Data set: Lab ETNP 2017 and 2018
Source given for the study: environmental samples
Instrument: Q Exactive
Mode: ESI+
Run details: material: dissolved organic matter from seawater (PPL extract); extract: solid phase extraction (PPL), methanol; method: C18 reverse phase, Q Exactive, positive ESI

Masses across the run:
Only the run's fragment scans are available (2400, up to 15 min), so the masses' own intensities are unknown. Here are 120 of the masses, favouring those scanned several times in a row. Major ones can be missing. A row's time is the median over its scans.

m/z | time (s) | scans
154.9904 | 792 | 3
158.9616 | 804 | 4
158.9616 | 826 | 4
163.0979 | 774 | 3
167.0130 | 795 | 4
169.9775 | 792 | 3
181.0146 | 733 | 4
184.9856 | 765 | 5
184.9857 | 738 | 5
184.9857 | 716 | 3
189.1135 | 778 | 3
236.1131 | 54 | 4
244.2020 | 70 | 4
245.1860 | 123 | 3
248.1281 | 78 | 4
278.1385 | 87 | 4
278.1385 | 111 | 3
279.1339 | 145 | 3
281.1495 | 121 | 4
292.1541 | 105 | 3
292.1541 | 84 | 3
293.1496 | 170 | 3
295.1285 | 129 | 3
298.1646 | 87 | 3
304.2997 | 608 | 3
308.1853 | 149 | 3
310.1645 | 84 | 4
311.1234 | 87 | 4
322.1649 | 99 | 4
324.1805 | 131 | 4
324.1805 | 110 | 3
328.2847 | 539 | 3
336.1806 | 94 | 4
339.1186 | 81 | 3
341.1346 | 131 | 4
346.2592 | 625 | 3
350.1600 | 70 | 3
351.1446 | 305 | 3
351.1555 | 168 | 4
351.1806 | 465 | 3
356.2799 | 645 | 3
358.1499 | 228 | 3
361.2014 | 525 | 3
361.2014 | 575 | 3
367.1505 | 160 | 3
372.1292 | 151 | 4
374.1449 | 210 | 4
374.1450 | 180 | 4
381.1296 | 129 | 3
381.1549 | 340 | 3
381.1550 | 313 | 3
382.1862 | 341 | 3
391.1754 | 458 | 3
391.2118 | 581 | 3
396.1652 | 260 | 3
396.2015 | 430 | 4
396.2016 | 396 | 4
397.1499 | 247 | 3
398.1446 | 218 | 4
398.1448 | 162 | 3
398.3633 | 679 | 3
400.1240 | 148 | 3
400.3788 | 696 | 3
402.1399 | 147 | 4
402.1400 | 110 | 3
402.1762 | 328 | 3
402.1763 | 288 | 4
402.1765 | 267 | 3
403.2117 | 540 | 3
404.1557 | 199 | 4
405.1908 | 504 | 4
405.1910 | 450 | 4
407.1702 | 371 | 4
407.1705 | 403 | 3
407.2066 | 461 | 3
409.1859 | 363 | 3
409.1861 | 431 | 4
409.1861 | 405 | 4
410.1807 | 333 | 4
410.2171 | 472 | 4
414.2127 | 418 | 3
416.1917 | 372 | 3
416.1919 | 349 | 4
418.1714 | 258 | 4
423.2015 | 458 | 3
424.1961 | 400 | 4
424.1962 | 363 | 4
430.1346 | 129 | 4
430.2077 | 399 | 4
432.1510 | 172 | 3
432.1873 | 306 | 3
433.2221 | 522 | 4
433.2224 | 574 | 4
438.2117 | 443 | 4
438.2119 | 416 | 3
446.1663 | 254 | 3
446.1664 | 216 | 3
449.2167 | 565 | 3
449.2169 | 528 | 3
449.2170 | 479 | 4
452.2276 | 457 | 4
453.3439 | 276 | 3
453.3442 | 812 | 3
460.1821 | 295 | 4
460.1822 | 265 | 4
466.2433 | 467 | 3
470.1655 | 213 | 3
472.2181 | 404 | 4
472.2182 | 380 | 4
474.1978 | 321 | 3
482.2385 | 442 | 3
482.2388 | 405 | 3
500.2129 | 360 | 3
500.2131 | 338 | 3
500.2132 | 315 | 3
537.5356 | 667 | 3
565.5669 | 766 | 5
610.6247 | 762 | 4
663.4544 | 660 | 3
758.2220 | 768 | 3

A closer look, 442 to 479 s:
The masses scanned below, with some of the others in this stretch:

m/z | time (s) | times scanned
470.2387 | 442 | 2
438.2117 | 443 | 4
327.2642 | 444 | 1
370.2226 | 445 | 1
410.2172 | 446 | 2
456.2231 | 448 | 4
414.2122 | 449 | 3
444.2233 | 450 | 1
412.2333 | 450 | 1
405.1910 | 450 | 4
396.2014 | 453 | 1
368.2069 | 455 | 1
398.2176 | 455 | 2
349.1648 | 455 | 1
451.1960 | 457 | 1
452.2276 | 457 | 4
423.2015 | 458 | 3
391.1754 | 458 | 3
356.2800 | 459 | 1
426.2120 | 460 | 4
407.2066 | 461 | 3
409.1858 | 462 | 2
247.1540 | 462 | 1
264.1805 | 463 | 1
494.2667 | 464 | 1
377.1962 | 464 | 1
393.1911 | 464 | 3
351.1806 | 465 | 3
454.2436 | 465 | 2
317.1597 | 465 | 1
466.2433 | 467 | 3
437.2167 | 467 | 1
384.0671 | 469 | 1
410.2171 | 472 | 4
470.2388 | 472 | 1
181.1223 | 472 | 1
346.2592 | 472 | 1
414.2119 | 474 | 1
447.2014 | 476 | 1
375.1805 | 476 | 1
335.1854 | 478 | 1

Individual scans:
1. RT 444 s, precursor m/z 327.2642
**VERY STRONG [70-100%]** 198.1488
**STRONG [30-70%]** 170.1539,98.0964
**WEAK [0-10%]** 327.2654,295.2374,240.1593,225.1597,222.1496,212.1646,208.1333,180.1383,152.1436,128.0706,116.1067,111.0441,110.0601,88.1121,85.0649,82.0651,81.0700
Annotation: Ion C18H35N2O3+, likely [M+H]+ of C18H34N2O3; structure open. (p = 0.89).
Peak assignments: 327.2654 = precursor | 240.1593 = C13H22NO3+ (C5H13N lost) | 198.1488 = C11H20NO2+ | 170.1539 = C10H20NO+ | 110.0601 = C6H8NO+ | 98.0964 = C6H12N+ | 88.1121 = C5H14N+ | 81.0700 = C6H9+

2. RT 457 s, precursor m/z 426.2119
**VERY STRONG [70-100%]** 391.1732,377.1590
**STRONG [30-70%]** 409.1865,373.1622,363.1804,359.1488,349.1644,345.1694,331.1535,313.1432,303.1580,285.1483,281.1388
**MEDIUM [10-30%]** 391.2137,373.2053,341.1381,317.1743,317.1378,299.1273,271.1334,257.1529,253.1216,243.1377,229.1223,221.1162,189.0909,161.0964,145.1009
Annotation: Ion C21H32NO8+, likely [M+NH4]+ of C21H28O8; structure open. (p = 0.95).
Peak assignments: 409.1865 = C21H29O8+ (NH3 lost) | 377.1590 = C20H25O7+ | 363.1804 = C20H27O6+ (CH5NO2 lost) | 359.1488 = C20H23O6+ | 349.1644 = C19H25O6+ (C2H7NO2 lost) | 345.1694 = C20H25O5+ | 341.1381 = C20H21O5+ | 331.1535 = C19H23O5+ | 317.1743 = C19H25O4+ | 317.1378 = C18H21O5+ | 313.1432 = C19H21O4+ | 303.1580 = C18H23O4+ | 299.1273 = C18H19O4+ | 285.1483 = C18H21O3+ | 281.1388 = C15H21O5+ | 257.1529 = C17H21O2+ | 243.1377 = C16H19O2+ | 229.1223 = C15H17O2+ | 189.0909 = C12H13O2+ | 161.0964 = C11H13O+ | 145.1009 = C11H13+

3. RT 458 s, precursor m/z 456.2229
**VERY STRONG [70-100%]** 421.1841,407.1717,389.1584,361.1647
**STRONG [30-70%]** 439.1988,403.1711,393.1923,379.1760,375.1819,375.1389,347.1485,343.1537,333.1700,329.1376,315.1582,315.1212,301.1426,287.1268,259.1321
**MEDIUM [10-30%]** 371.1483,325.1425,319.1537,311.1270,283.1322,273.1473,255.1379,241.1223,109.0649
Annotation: Ion C22H34NO9+, likely [M+NH4]+ of C22H30O9; structure open. (p = 0.93).
Peak assignments: 393.1923 = C21H29O7+ (CH5NO2 lost) | 389.1584 = C21H25O7+ | 379.1760 = C20H27O7+ (C2H7NO2 lost) | 371.1483 = C21H23O6+ | 361.1647 = C20H25O6+ | 347.1485 = C19H23O6+ | 343.1537 = C20H23O5+ | 333.1700 = C19H25O5+ | 329.1376 = C19H21O5+ | 325.1425 = C20H21O4+ | 319.1537 = C18H23O5+ | 315.1582 = C19H23O4+ | 311.1270 = C19H19O4+ | 259.1321 = C16H19O3+ | 241.1223 = C16H17O2+ | 109.0649 = C7H9O+

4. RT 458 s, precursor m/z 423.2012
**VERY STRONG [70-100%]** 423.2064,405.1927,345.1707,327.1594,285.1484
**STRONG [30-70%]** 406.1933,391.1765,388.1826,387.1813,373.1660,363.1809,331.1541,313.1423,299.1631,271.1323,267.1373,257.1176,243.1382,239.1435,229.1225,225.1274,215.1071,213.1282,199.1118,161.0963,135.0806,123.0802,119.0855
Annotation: Ion C22H31O8+, likely [M+H]+ of C22H30O8; structure open. (p = 0.92).
Peak assignments: 423.2064 = precursor | 391.1765 = C21H27O7+ (CH4O lost) | 387.1813 = C22H27O6+ (2 H2O lost) | 373.1660 = C21H25O6+ | 363.1809 = C20H27O6+ (C2H4O2 lost) | 345.1707 = C20H25O5+ (C2H6O3 lost) | 331.1541 = C19H23O5+ (C3H8O3 lost) | 327.1594 = C20H23O4+ | 313.1423 = C19H21O4+ | 299.1631 = C19H23O3+ | 285.1484 = C18H21O3+ | 271.1323 = C17H19O3+ | 257.1176 = C16H17O3+ | 243.1382 = C16H19O2+ | 239.1435 = C17H19O+ | 229.1225 = C15H17O2+ | 225.1274 = C16H17O+ | 215.1071 = C14H15O2+ | 213.1282 = C15H17O+ | 199.1118 = C14H15O+ | 161.0963 = C11H13O+ | 135.0806 = C9H11O+ | 123.0802 = C8H11O+ | 119.0855 = C9H11+

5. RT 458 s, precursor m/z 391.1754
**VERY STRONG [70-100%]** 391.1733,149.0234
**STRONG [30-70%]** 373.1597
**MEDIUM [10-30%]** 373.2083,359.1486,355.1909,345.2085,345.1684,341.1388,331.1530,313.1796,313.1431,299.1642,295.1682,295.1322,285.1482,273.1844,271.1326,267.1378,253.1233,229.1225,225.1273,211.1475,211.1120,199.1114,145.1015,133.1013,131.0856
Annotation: Ion C21H27O7+, likely [M+H]+ of C21H26O7; structure open. (p = 0.76).
Peak assignments: 391.1733 = precursor | 359.1486 = C20H23O6+ (CH4O lost) | 341.1388 = C20H21O5+ | 331.1530 = C19H23O5+ (C2H4O2 lost) | 313.1796 = C20H25O3+ (CH2O4 lost) | 313.1431 = C19H21O4+ (C2H6O3 lost) | 299.1642 = C19H23O3+ (C2H4O4 lost) | 295.1682 = C20H23O2+ (CH4O5 lost) | 295.1322 = C19H19O3+ | 285.1482 = C18H21O3+ | 273.1844 = C18H25O2+ | 271.1326 = C17H19O3+ | 267.1378 = C18H19O2+ | 253.1233 = C17H17O2+ | 229.1225 = C15H17O2+ | 225.1273 = C16H17O+ | 211.1475 = C16H19+ | 211.1120 = C15H15O+ | 199.1114 = C14H15O+ | 149.0234 = C8H5O3+ | 145.1015 = C11H13+ | 133.1013 = C10H13+ | 131.0856 = C10H11+

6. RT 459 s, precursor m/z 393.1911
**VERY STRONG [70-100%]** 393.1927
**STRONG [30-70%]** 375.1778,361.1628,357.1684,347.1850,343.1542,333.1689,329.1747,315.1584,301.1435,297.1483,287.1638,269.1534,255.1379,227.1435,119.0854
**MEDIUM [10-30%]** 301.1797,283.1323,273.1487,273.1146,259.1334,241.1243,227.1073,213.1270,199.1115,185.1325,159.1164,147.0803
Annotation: Ion C21H29O7+, likely [M+H]+ of C21H28O7; structure open. (p = 0.87).
Peak assignments: 393.1927 = precursor | 357.1684 = C21H25O5+ (2 H2O lost) | 347.1850 = C20H27O5+ (CH2O2 lost) | 343.1542 = C20H23O5+ | 333.1689 = C19H25O5+ (C2H4O2 lost) | 329.1747 = C20H25O4+ (CH2O2 + H2O lost) | 315.1584 = C19H23O4+ (C2H6O3 lost) | 301.1797 = C19H25O3+ (C2H4O4 lost) | 301.1435 = C18H21O4+ (C3H8O3 lost) | 297.1483 = C19H21O3+ | 287.1638 = C18H23O3+ | 283.1323 = C18H19O3+ | 273.1487 = C17H21O3+ | 269.1534 = C18H21O2+ | 259.1334 = C16H19O3+ | 255.1379 = C17H19O2+ | 227.1435 = C16H19O+ | 227.1073 = C15H15O2+ | 213.1270 = C15H17O+ | 199.1115 = C14H15O+ | 185.1325 = C14H17+ | 159.1164 = C12H15+ | 147.0803 = C10H11O+ | 119.0854 = C9H11+

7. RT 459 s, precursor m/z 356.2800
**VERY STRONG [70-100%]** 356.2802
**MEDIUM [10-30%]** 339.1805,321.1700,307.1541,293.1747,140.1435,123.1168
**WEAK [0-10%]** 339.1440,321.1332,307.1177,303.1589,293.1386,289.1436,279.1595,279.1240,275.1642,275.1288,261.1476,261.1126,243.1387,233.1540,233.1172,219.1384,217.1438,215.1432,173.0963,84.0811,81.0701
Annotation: Composition C20H38NO4+; not identified further. A better scan would help confirm this.

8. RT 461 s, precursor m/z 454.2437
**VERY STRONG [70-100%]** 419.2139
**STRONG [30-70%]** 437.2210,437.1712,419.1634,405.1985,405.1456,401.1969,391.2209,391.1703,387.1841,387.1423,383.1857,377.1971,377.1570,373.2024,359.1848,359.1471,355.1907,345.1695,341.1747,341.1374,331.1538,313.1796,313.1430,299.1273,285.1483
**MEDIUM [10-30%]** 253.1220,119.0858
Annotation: Composition C23H36NO8+; not identified further. A better scan would help confirm this.

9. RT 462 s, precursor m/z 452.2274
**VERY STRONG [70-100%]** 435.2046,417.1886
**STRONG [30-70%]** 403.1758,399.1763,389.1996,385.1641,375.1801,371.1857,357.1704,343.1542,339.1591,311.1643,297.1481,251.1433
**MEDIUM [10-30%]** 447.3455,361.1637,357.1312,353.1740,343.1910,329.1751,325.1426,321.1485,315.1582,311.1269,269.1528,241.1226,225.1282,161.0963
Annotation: Ion C23H34NO8+, likely [M+NH4]+ of C23H30O8; structure open. (p = 0.94). Class: Prenol lipids.
Peak assignments: 403.1758 = C22H27O7+ | 385.1641 = C22H25O6+ | 375.1801 = C21H27O6+ (C2H7NO2 lost) | 371.1857 = C22H27O5+ | 361.1637 = C20H25O6+ (C3H9NO2 lost) | 357.1704 = C21H25O5+ | 353.1740 = C22H25O4+ | 343.1910 = C21H27O4+ | 343.1542 = C20H23O5+ | 339.1591 = C21H23O4+ | 329.1751 = C20H25O4+ | 325.1426 = C20H21O4+ | 321.1485 = C21H21O3+ | 315.1582 = C19H23O4+ | 311.1643 = C20H23O3+ | 269.1528 = C18H21O2+ | 241.1226 = C16H17O2+ | 225.1282 = C16H17O+ | 161.0963 = C11H13O+

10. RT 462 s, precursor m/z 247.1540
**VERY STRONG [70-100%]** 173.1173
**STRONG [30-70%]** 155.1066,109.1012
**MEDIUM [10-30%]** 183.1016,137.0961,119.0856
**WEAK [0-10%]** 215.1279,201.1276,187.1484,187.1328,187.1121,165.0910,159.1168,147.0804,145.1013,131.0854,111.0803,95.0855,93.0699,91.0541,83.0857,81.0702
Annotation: [M+H]+ of C12H22O5; a weak lead is dimethyl 2-hydroxydecanedioate, COC(=O)CCCCCCCC(O)C(=O)OC or something close to it. (p = 0.51).
Peak assignments: 215.1279 = C11H19O4+ (CH4O lost) | 187.1328 = C10H19O3+ (C2H4O2 lost) | 183.1016 = C10H15O3+ | 173.1173 = C9H17O3+ (C3H6O2 lost) | 165.0910 = C10H13O2+ | 155.1066 = C9H15O2+ (C3H8O3 lost) | 137.0961 = C9H13O+ | 119.0856 = C9H11+ | 109.1012 = C8H13+ | 95.0855 = C7H11+
Candidates for C12H22O5 [M+H]+, with the chance of each: dimethyl 2-hydroxydecanedioate, COC(=O)CCCCCCCC(O)C(=O)OC, p=0.35 | something else, p=0.65

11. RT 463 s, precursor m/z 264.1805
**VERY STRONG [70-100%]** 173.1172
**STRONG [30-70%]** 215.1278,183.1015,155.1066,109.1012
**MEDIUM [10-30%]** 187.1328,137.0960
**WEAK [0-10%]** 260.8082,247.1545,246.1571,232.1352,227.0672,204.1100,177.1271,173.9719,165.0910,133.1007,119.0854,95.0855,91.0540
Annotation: Elutes with scan 10, and together they fit one molecule, C12H22O5, as [M+H]+ there and [M+NH4]+ here. The ion is then C12H26NO5+.
Peak assignments: 247.1545 = C12H23O5+ (NH3 lost) | 215.1278 = C11H19O4+ | 187.1328 = C10H19O3+ (C2H7NO2 lost) | 183.1015 = C10H15O3+ | 173.1172 = C9H17O3+ (C3H9NO2 lost) | 165.0910 = C10H13O2+ | 155.1066 = C9H15O2+ | 137.0960 = C9H13O+ | 119.0854 = C9H11+ | 109.1012 = C8H13+
Candidates for C12H22O5 [M+NH4]+, with the chance of each: dimethyl 2-hydroxydecanedioate, COC(=O)CCCCCCCC(O)C(=O)OC, p=0.45 | dimethyl 2-methoxynonanedioate, COC(=O)CCCCCCC(OC)C(=O)OC, p=0.04 | something else, p=0.51

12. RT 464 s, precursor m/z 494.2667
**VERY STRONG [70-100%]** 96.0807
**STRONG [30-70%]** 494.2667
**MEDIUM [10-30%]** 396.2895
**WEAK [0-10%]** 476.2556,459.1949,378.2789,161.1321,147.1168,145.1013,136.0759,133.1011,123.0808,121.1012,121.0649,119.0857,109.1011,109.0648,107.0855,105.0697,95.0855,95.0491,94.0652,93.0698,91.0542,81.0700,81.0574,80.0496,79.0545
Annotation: Formula candidates: C26H41NO6P+ 0.87. Top candidate: [M+H]+ of C26H40NO6P. If C26H41NO6P+: peaks explained: 396.2895 C26H38NO2+, 96.0807 C6H10N+, 95.0491 C6H7O+. Precursor loses H3PO4 to 396.2895.

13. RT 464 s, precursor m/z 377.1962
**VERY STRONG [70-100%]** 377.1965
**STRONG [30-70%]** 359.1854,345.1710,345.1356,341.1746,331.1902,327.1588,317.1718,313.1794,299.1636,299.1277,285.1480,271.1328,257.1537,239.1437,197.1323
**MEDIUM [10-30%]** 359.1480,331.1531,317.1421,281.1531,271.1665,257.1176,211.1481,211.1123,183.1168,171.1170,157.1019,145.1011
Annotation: Composition C21H29O6+; not identified further. May be an in-source fragment. (p = 0.99).
Peak assignments: 377.1965 = precursor | 359.1854 = C21H27O5+ (H2O lost) | 345.1710 = C20H25O5+ (CH4O lost) | 341.1746 = C21H25O4+ (2 H2O lost) | 331.1902 = C20H27O4+ (CH2O2 lost) | 331.1531 = C19H23O5+ (C2H6O lost) | 327.1588 = C20H23O4+ | 313.1794 = C20H25O3+ (CH2O2 + H2O lost) | 299.1636 = C19H23O3+ (C2H6O3 lost) | 299.1277 = C18H19O4+ | 285.1480 = C18H21O3+ (C3H8O3 lost) | 281.1531 = C19H21O2+ | 271.1328 = C17H19O3+ | 257.1537 = C17H21O2+ | 257.1176 = C16H17O3+ | 239.1437 = C17H19O+ | 211.1481 = C16H19+ | 211.1123 = C15H15O+ | 197.1323 = C15H17+ | 183.1168 = C14H15+ | 171.1170 = C13H15+ | 157.1019 = C12H13+ | 145.1011 = C11H13+

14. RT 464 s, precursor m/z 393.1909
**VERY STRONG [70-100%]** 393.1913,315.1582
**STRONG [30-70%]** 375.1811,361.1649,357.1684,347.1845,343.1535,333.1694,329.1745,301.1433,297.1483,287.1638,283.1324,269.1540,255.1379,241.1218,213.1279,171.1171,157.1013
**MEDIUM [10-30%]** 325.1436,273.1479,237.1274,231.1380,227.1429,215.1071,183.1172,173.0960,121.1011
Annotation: Composition C21H29O7+; not identified further. (p = 1.00).
Peak assignments: 393.1913 = precursor | 375.1811 = C21H27O6+ (H2O lost) | 361.1649 = C20H25O6+ (CH4O lost) | 347.1845 = C20H27O5+ (CH2O2 lost) | 343.1535 = C20H23O5+ | 333.1694 = C19H25O5+ (C2H4O2 lost) | 329.1745 = C20H25O4+ (CH2O2 + H2O lost) | 325.1436 = C20H21O4+ | 315.1582 = C19H23O4+ (C2H6O3 lost) | 301.1433 = C18H21O4+ (C3H8O3 lost) | 297.1483 = C19H21O3+ | 287.1638 = C18H23O3+ | 283.1324 = C18H19O3+ | 273.1479 = C17H21O3+ | 269.1540 = C18H21O2+ | 255.1379 = C17H19O2+ | 241.1218 = C16H17O2+ | 231.1380 = C15H19O2+ | 227.1429 = C16H19O+ | 215.1071 = C14H15O2+ | 213.1279 = C15H17O+ | 183.1172 = C14H15+ | 173.0960 = C12H13O+ | 171.1171 = C13H15+ | 157.1013 = C12H13+ | 121.1011 = C9H13+

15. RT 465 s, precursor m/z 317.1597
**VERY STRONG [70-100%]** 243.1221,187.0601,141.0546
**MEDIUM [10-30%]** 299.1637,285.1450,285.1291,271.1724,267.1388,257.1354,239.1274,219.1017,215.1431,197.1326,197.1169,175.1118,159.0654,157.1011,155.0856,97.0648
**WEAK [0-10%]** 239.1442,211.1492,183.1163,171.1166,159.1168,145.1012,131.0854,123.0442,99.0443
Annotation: Ion formula probably C15H25O7+. (p = 0.52).
Peak assignments: 243.1221 = C12H19O5+ (C3H6O2 lost) | 239.1274 = C13H19O4+ (C2H6O3 lost) | 219.1017 = C13H15O3+ | 197.1169 = C11H17O3+ | 187.0601 = C8H11O5+ | 183.1163 = C14H15+ | 175.1118 = C12H15O+ | 171.1166 = C13H15+ | 159.1168 = C12H15+ | 159.0654 = C7H11O4+ | 157.1011 = C12H13+ | 155.0856 = C12H11+ | 145.1012 = C11H13+ | 141.0546 = C7H9O3+ | 131.0854 = C10H11+ | 123.0442 = C7H7O2+ | 99.0443 = C5H7O2+ | 97.0648 = C6H9O+

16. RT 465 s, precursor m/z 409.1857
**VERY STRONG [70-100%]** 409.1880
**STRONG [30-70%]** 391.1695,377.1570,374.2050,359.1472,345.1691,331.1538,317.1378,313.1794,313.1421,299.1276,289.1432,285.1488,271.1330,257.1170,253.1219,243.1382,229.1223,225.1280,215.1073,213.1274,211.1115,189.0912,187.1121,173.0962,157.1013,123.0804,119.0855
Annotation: Ion C21H29O8+, likely [M+H]+ of C21H28O8; structure open. (p = 0.93).
Peak assignments: 409.1880 = precursor | 345.1691 = C20H25O5+ (CH2O2 + H2O lost) | 331.1538 = C19H23O5+ (C2H6O3 lost) | 317.1378 = C18H21O5+ (C3H8O3 lost) | 313.1794 = C20H25O3+ (CH4O5 lost) | 299.1276 = C18H19O4+ | 289.1432 = C17H21O4+ | 285.1488 = C18H21O3+ | 271.1330 = C17H19O3+ | 257.1170 = C16H17O3+ | 243.1382 = C16H19O2+ | 229.1223 = C15H17O2+ | 225.1280 = C16H17O+ | 215.1073 = C14H15O2+ | 213.1274 = C15H17O+ | 211.1115 = C15H15O+ | 189.0912 = C12H13O2+ | 187.1121 = C13H15O+ | 173.0962 = C12H13O+ | 157.1013 = C12H13+ | 123.0804 = C8H11O+ | 119.0855 = C9H11+

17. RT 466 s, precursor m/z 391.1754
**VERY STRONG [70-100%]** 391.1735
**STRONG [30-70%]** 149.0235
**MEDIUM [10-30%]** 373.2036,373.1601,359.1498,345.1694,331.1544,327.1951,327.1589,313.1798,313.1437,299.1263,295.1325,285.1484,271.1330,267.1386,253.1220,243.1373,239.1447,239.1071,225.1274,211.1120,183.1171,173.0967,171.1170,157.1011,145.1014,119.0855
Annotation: Elutes with scan 16, and the two masses fit one molecule, C21H28O8, as [M+H]+ there and [M+H-H2O]+ here. So this ion is probably C21H27O7+.
Peak assignments: 391.1735 = precursor | 359.1498 = C20H23O6+ (CH4O lost) | 345.1694 = C20H25O5+ (CH2O2 lost) | 331.1544 = C19H23O5+ (C2H4O2 lost) | 327.1589 = C20H23O4+ (CH2O2 + H2O lost) | 313.1798 = C20H25O3+ (CH2O4 lost) | 313.1437 = C19H21O4+ (C2H6O3 lost) | 295.1325 = C19H19O3+ | 285.1484 = C18H21O3+ | 271.1330 = C17H19O3+ | 267.1386 = C18H19O2+ | 253.1220 = C17H17O2+ | 243.1373 = C16H19O2+ | 239.1071 = C16H15O2+ | 225.1274 = C16H17O+ | 211.1120 = C15H15O+ | 183.1171 = C14H15+ | 173.0967 = C12H13O+ | 171.1170 = C13H15+ | 157.1011 = C12H13+ | 149.0235 = C8H5O3+ | 145.1014 = C11H13+ | 119.0855 = C9H11+

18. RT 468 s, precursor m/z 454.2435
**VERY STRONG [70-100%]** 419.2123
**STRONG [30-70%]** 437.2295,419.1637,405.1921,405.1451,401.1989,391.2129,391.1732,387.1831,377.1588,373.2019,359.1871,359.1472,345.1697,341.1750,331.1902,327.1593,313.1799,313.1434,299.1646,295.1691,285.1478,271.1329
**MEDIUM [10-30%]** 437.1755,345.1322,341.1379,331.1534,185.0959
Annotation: Ion C23H36NO8+, likely [M+NH4]+ of C23H32O8; structure open.

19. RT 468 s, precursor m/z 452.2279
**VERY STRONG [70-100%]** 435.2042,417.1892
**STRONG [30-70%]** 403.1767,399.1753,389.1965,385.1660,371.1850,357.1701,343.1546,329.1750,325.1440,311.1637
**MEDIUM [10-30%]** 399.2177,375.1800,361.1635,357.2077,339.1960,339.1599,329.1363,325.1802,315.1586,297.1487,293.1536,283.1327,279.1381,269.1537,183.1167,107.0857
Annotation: Ion C23H34NO8+, likely [M+NH4]+ of C23H30O8; structure open. (p = 0.94). Class: Prenol lipids.
Peak assignments: 403.1767 = C22H27O7+ | 389.1965 = C22H29O6+ (CH5NO2 lost) | 385.1660 = C22H25O6+ | 375.1800 = C21H27O6+ (C2H7NO2 lost) | 371.1850 = C22H27O5+ | 361.1635 = C20H25O6+ (C3H9NO2 lost) | 357.1701 = C21H25O5+ | 343.1546 = C20H23O5+ | 339.1960 = C22H27O3+ | 339.1599 = C21H23O4+ | 329.1750 = C20H25O4+ | 325.1802 = C21H25O3+ | 325.1440 = C20H21O4+ | 315.1586 = C19H23O4+ | 311.1637 = C20H23O3+ | 293.1536 = C20H21O2+ | 269.1537 = C18H21O2+ | 183.1167 = C14H15+ | 107.0857 = C8H11+

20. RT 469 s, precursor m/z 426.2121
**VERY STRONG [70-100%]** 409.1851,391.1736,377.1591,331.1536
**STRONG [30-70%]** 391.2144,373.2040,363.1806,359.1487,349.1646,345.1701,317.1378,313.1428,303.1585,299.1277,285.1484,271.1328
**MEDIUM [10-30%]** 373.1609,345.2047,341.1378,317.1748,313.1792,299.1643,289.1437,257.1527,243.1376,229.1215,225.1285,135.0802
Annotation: Ion C21H32NO8+, likely [M+NH4]+ of C21H28O8; structure open. (p = 0.94).
Peak assignments: 409.1851 = C21H29O8+ (NH3 lost) | 377.1591 = C20H25O7+ | 363.1806 = C20H27O6+ (CH5NO2 lost) | 359.1487 = C20H23O6+ | 349.1646 = C19H25O6+ (C2H7NO2 lost) | 345.1701 = C20H25O5+ | 341.1378 = C20H21O5+ | 331.1536 = C19H23O5+ | 317.1748 = C19H25O4+ | 317.1378 = C18H21O5+ | 313.1792 = C20H25O3+ | 313.1428 = C19H21O4+ | 303.1585 = C18H23O4+ | 299.1643 = C19H23O3+ | 299.1277 = C18H19O4+ | 289.1437 = C17H21O4+ | 285.1484 = C18H21O3+ | 257.1527 = C17H21O2+ | 243.1376 = C16H19O2+ | 229.1215 = C15H17O2+ | 135.0802 = C9H11O+

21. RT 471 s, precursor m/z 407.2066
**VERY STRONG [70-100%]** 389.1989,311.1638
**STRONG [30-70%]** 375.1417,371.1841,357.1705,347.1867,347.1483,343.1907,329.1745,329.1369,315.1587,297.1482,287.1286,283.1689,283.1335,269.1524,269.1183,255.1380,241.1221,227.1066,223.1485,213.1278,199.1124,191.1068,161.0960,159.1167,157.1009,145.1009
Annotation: Ion C22H31O7+, likely [M+H]+ of C22H30O7; structure open. (p = 0.83). Class: Prenol lipids.
Peak assignments: 371.1841 = C22H27O5+ (2 H2O lost) | 357.1705 = C21H25O5+ | 347.1483 = C19H23O6+ (C3H8O lost) | 343.1907 = C21H27O4+ (CH2O2 + H2O lost) | 329.1745 = C20H25O4+ (C2H6O3 lost) | 315.1587 = C19H23O4+ (C3H8O3 lost) | 311.1638 = C20H23O3+ | 297.1482 = C19H21O3+ | 287.1286 = C17H19O4+ | 283.1689 = C19H23O2+ | 255.1380 = C17H19O2+ | 241.1221 = C16H17O2+ | 227.1066 = C15H15O2+ | 223.1485 = C17H19+ | 213.1278 = C15H17O+ | 199.1124 = C14H15O+ | 191.1068 = C12H15O2+ | 161.0960 = C11H13O+ | 159.1167 = C12H15+ | 157.1009 = C12H13+ | 145.1009 = C11H13+

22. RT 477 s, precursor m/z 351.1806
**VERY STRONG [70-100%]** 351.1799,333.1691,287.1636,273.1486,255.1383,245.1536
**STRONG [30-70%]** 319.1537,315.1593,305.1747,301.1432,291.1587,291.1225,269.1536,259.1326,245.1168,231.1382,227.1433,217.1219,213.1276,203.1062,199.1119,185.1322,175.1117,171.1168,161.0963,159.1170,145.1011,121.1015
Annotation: Composition C19H27O6+; not identified further. (p = 1.00).
Peak assignments: 351.1799 = precursor | 333.1691 = C19H25O5+ (H2O lost) | 319.1537 = C18H23O5+ (CH4O lost) | 315.1593 = C19H23O4+ (2 H2O lost) | 305.1747 = C18H25O4+ (CH2O2 lost) | 301.1432 = C18H21O4+ | 291.1587 = C17H23O4+ (C2H4O2 lost) | 291.1225 = C16H19O5+ (C3H8O lost) | 287.1636 = C18H23O3+ (CH2O2 + H2O lost) | 273.1486 = C17H21O3+ (C2H6O3 lost) | 269.1536 = C18H21O2+ | 259.1326 = C16H19O3+ (C3H8O3 lost) | 255.1383 = C17H19O2+ | 245.1536 = C16H21O2+ | 245.1168 = C15H17O3+ | 231.1382 = C15H19O2+ | 227.1433 = C16H19O+ | 217.1219 = C14H17O2+ | 213.1276 = C15H17O+ | 203.1062 = C13H15O2+ | 199.1119 = C14H15O+ | 185.1322 = C14H17+ | 175.1117 = C12H15O+ | 171.1168 = C13H15+ | 161.0963 = C11H13O+ | 159.1170 = C12H15+ | 145.1011 = C11H13+ | 121.1015 = C9H13+

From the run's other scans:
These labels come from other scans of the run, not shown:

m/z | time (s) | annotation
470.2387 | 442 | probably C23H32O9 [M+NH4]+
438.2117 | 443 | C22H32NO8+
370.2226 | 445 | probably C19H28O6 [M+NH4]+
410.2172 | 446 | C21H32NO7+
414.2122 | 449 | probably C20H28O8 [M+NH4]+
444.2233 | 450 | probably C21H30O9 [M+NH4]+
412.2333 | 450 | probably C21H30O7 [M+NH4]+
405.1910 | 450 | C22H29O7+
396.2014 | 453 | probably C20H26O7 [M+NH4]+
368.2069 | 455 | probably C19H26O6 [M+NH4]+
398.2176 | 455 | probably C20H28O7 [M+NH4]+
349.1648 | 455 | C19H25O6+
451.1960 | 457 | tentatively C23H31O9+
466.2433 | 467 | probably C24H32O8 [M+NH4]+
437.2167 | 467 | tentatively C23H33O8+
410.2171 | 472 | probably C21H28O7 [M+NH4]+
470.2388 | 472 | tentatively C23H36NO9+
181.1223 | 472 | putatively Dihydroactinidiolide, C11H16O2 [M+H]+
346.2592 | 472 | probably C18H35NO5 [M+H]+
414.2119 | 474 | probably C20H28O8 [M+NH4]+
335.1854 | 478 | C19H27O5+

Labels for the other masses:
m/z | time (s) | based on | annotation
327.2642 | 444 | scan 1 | probably C18H34N2O3 [M+H]+
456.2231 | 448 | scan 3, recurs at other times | probably C22H30O9 [M+NH4]+ (perhaps background, or a peak's tail)
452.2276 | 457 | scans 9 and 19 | probably C23H30O8 [M+NH4]+
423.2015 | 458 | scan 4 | probably C22H30O8 [M+H]+
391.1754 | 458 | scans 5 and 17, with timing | probably [M+H-H2O]+ of the molecule that gives 409.1858 (C21H28O8)
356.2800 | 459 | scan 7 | probably C20H38NO4+
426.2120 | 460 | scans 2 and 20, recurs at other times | probably C21H28O8 [M+NH4]+ (perhaps background, or a peak's tail)
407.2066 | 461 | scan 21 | probably C22H30O7 [M+H]+
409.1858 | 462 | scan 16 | probably C21H28O8 [M+H]+
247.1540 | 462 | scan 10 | tentatively dimethyl 2-hydroxydecanedioate or an isomer, C12H22O5 [M+H]+
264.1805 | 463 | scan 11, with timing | probably [M+NH4]+ of the molecule that gives 247.1540 (tentatively dimethyl 2-hydroxydecanedioate or an isomer)
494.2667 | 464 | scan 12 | no label
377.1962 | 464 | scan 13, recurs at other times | C21H29O6+ (perhaps background, or a peak's tail)
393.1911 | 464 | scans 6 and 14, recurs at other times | probably C21H28O7 [M+H]+ (perhaps background, or a peak's tail)
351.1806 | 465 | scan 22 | C19H27O6+
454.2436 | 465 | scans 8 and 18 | probably C23H32O8 [M+NH4]+
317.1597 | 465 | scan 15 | tentatively C15H25O7+
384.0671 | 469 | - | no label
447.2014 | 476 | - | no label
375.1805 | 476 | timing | probably [M+H-H2O]+ of the molecule that gives 410.2171 (C21H28O7)

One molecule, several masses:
- At 462 s, 2 masses probably come from one molecule, C21H28O8: 409.1858 [M+H]+ and 391.1754 [M+H-H2O]+.
- At 462 s, 2 masses probably come from one molecule, tentatively dimethyl 2-hydroxydecanedioate or an isomer (C12H22O5): 247.1540 [M+H]+ and 264.1805 [M+NH4]+.
- At 472 s, 2 masses probably come from one molecule, C21H28O7: 410.2171 [M+NH4]+ and 375.1805 [M+H-H2O]+.